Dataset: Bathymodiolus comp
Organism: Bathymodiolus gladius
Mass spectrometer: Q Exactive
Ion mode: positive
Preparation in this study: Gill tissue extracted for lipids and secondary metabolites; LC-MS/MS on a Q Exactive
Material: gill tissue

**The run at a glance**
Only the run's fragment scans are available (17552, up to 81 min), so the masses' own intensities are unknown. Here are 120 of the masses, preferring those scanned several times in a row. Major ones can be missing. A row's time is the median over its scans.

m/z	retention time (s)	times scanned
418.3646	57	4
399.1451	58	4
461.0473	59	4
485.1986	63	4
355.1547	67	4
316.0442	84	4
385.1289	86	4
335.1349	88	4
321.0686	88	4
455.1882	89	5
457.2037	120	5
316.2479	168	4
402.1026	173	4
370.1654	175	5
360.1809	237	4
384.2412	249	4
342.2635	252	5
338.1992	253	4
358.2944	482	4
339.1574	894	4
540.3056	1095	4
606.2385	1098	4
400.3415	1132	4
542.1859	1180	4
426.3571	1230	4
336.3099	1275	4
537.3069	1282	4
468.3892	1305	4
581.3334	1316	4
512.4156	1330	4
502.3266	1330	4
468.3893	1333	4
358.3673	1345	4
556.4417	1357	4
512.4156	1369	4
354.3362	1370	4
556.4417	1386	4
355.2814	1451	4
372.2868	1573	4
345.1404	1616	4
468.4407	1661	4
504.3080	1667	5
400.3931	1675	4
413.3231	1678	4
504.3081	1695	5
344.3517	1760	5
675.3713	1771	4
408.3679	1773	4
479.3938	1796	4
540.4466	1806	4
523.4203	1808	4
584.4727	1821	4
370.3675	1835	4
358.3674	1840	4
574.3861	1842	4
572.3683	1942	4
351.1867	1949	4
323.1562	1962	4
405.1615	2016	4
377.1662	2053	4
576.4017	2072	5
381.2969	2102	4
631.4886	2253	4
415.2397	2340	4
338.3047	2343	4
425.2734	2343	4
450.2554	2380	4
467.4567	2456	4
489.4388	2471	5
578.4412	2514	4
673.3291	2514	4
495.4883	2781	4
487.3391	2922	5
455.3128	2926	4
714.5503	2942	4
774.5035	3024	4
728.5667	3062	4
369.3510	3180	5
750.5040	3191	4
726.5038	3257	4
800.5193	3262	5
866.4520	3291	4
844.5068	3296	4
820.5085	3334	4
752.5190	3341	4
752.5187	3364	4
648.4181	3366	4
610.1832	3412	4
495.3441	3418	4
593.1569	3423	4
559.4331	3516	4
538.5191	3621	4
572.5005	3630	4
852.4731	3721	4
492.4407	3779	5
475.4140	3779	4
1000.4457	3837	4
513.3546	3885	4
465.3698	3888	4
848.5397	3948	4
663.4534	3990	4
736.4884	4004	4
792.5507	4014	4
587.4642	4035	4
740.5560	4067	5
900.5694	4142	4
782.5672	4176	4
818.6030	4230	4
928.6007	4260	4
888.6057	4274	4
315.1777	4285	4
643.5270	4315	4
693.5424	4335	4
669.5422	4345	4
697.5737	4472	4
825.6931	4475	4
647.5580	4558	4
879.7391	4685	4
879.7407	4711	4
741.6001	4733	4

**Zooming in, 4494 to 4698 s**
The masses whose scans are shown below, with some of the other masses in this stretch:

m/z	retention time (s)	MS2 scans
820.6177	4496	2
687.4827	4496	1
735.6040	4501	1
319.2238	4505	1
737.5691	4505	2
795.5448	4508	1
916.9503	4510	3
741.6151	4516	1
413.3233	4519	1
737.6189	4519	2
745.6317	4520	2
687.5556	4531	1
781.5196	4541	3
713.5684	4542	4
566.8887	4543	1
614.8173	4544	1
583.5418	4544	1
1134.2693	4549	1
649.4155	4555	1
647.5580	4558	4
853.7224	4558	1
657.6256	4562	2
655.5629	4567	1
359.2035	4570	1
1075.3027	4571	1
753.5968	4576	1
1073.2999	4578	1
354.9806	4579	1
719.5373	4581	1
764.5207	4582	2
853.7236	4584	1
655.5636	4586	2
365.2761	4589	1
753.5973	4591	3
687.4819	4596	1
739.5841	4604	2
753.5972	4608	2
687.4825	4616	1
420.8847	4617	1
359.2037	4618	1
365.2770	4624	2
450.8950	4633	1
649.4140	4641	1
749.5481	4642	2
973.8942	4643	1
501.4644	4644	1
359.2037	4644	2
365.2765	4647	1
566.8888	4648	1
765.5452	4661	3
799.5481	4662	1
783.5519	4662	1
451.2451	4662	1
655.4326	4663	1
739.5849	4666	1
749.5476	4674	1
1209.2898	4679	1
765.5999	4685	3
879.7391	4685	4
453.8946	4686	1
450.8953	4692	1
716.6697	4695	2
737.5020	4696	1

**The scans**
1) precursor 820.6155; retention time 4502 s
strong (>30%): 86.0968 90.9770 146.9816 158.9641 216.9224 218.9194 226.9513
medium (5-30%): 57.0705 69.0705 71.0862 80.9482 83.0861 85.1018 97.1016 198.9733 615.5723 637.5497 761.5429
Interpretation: A weak lead: PC O-38:3, C46H88NO7P, [M+Na]+. (p = 0.53).
Assigned peaks:
- 57.0705 C4H9+
- 69.0705 C5H9+
- 71.0862 C5H11+
- 83.0861 C6H11+
- 85.1018 C6H13+
- 86.0968 C5H12N+
- 97.1016 C7H13+
- 146.9816 C2H5NaO4P+

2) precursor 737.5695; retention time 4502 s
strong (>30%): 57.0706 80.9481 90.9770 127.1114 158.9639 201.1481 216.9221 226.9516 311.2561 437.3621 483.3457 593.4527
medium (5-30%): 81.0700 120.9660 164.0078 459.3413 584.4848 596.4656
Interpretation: By mass alone: 81.0700 C6H9+, 57.0706 C4H9+.

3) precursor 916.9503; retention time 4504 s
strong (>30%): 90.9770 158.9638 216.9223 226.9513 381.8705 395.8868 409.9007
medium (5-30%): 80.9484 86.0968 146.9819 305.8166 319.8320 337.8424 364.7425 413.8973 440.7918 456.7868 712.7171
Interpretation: By mass alone: 86.0968 C5H12N+. Commonly read as 86.0968 (leucine or isoleucine immonium), though other structures fit.

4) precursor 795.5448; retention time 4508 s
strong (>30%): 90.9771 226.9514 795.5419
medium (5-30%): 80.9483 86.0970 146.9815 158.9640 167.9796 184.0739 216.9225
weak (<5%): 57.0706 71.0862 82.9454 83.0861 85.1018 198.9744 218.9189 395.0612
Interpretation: By mass alone: 86.0970 C5H12N+, 85.1018 C6H13+, 83.0861 C6H11+, 71.0862 C5H11+.

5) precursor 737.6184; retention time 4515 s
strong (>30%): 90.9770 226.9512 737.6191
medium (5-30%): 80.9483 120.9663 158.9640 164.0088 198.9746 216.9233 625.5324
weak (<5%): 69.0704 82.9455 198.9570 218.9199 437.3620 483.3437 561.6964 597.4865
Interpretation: By mass alone: 69.0704 C5H9+.

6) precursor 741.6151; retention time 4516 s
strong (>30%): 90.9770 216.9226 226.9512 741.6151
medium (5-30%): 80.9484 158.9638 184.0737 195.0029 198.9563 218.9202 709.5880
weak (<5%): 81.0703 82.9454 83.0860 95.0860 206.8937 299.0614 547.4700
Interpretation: By mass alone: 95.0860 C7H11+, 83.0860 C6H11+, 81.0703 C6H9+.

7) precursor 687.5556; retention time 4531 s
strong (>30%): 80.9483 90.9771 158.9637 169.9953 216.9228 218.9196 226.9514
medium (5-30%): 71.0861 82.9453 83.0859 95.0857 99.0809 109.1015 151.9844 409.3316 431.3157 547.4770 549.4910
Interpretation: By mass alone: 109.1015 C8H13+, 99.0809 C6H11O+, 95.0857 C7H11+, 83.0859 C6H11+, 71.0861 C5H11+.

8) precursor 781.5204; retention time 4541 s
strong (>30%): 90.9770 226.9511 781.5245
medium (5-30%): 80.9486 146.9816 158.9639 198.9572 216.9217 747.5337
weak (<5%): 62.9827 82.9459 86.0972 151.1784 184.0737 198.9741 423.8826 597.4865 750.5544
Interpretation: Neutral losses: H2S to 747.5337. By mass alone: 86.0972 C5H12N+.

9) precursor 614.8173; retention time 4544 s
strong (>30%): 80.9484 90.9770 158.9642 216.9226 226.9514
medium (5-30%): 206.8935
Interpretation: Reads as inorganic or metal-containing ion. (p = 0.80)

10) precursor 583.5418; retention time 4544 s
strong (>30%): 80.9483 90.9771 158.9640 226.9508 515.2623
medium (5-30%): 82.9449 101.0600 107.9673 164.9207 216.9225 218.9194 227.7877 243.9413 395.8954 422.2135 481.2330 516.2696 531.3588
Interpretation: Reads as inorganic or metal-containing ion. (p = 0.80)

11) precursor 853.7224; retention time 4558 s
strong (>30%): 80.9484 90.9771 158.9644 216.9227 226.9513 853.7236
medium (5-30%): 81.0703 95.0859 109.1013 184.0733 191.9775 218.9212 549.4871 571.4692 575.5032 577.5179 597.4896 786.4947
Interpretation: Composition C53H98NaO6+; not identified further. Much of the strong signal is not assigned to this ion.

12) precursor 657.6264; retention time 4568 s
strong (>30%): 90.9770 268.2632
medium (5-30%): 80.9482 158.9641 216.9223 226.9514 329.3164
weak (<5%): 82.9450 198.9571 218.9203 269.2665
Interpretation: Ion formula probably C38H81N4O4+. (p = 0.87).
Assigned peaks:
- 329.3164 C19H41N2O2+

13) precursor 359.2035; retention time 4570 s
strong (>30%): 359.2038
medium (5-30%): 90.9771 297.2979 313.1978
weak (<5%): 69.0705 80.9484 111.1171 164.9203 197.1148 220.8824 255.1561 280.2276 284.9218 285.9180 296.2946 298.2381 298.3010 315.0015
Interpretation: By mass alone: 111.1171 C8H15+, 69.0705 C5H9+.

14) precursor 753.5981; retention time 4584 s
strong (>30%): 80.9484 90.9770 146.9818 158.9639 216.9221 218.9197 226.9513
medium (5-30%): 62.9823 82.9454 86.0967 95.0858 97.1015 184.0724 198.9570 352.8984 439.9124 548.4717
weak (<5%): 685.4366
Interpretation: By mass alone: 97.1015 C7H13+, 95.0858 C7H11+, 86.0967 C5H12N+.

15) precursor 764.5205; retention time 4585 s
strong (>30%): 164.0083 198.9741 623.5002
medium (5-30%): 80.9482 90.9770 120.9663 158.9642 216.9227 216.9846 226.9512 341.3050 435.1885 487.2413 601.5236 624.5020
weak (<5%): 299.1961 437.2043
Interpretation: Composition C41H76NNaO8P+; not identified further.

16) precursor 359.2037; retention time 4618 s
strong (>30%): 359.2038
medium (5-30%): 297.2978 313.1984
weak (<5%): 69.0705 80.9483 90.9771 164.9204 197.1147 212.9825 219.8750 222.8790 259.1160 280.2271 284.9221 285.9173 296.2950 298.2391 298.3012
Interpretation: Neutral losses: CH2O2 to 313.1984. By mass alone: 69.0705 C5H9+.

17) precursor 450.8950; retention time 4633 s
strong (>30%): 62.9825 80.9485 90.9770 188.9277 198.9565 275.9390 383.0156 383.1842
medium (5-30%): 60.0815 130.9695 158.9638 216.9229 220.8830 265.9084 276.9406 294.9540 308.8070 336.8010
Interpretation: Reads as inorganic or metal-containing ion. (p = 0.80)

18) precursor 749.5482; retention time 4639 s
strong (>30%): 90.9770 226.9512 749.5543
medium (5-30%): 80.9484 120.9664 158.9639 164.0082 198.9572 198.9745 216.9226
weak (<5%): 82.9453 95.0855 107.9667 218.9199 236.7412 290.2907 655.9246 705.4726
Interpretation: By mass alone: 95.0855 C7H11+.

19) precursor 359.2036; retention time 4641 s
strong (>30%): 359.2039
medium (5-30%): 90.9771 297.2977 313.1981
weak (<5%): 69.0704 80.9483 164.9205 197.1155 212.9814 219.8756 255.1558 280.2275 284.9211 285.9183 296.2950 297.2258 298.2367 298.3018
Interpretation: Neutral losses: CH2O2 to 313.1981. By mass alone: 69.0704 C5H9+.

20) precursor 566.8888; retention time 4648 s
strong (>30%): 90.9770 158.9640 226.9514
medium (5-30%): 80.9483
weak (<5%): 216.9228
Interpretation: Reads as salt cluster ion. (p = 0.80)

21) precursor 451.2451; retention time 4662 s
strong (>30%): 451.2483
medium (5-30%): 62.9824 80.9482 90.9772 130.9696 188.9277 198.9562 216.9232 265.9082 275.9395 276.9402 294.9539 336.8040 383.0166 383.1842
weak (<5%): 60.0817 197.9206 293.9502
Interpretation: Neutral losses: C5H8 to 383.1842.

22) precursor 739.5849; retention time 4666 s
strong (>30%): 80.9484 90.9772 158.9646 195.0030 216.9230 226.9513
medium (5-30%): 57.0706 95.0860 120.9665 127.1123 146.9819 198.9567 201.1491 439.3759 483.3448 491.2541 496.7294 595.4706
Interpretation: Ion formula probably C45H80NaO6+. Much of the strong signal is not assigned to this ion.

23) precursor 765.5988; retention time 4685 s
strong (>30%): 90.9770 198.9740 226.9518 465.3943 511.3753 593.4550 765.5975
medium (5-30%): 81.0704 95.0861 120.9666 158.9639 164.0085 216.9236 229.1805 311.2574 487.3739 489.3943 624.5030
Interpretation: By mass alone: 95.0861 C7H11+, 81.0704 C6H9+.

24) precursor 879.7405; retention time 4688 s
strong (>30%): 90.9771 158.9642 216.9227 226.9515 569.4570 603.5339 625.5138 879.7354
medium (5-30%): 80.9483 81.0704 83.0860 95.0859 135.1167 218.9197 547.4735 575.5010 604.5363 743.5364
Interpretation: By mass alone: 135.1167 C10H15+, 95.0859 C7H11+, 83.0860 C6H11+, 81.0704 C6H9+.

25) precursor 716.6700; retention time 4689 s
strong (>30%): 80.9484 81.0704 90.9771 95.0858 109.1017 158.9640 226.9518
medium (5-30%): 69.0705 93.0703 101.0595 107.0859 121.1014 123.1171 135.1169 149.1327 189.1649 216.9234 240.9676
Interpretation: By mass alone: 149.1327 C11H17+, 135.1169 C10H15+, 123.1171 C9H15+, 121.1014 C9H13+, 109.1017 C8H13+, 107.0859 C8H11+, 101.0595 C5H9O2+, 95.0858 C7H11+, 93.0703 C7H9+, 81.0704 C6H9+, 69.0705 C5H9+.

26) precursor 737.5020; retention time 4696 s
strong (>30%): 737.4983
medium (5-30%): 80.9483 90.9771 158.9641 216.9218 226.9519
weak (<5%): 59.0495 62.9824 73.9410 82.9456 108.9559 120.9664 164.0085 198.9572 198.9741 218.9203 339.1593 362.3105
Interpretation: By mass alone: 59.0495 C3H7O+.

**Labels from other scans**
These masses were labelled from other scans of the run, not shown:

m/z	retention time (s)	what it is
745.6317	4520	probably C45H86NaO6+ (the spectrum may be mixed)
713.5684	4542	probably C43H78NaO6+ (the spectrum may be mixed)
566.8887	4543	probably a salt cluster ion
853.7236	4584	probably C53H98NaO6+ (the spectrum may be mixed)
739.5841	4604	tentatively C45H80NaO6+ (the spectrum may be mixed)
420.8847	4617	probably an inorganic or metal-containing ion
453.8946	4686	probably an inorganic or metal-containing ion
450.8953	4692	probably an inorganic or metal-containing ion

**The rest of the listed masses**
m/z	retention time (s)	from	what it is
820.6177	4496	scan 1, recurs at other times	tentatively PC O-38:3, C46H88NO7P [M+Na]+ (perhaps background, or a peak's tail)
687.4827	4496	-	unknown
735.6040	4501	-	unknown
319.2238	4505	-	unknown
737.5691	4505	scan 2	unknown
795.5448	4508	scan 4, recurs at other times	unknown (perhaps background, or a peak's tail)
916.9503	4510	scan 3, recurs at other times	unknown (perhaps background, or a peak's tail)
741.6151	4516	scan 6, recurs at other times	unknown (perhaps background, or a peak's tail)
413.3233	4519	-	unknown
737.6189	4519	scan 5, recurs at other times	unknown (perhaps background, or a peak's tail)
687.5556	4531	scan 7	unknown
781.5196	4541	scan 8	unknown
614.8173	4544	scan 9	probably an inorganic or metal-containing ion
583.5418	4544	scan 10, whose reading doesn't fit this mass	unknown
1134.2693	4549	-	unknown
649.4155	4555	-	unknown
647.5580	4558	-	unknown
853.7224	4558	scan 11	probably C53H98NaO6+ (the spectrum may be mixed)
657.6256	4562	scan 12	tentatively C38H81N4O4+
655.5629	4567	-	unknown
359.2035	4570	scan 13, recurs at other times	unknown (perhaps background, or a peak's tail)
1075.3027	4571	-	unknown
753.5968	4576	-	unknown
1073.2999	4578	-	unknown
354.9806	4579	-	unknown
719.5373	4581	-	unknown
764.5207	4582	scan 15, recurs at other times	probably C41H76NNaO8P+ (perhaps background, or a peak's tail)
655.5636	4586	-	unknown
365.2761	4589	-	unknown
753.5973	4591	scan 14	unknown
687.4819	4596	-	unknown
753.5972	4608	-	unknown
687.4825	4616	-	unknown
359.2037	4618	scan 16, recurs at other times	unknown (perhaps background, or a peak's tail)
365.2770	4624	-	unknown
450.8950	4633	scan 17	probably an inorganic or metal-containing ion
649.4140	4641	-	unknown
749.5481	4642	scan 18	unknown
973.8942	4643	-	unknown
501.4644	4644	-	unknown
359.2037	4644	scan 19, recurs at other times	unknown (perhaps background, or a peak's tail)
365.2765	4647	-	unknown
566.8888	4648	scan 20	probably a salt cluster ion
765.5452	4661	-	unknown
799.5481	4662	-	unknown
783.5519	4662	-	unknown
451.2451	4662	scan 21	unknown
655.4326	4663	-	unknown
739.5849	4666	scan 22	tentatively C45H80NaO6+ (the spectrum may be mixed)
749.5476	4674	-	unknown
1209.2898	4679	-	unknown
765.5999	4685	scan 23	unknown
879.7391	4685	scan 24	unknown
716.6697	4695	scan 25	unknown
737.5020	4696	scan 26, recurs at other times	unknown (perhaps background, or a peak's tail)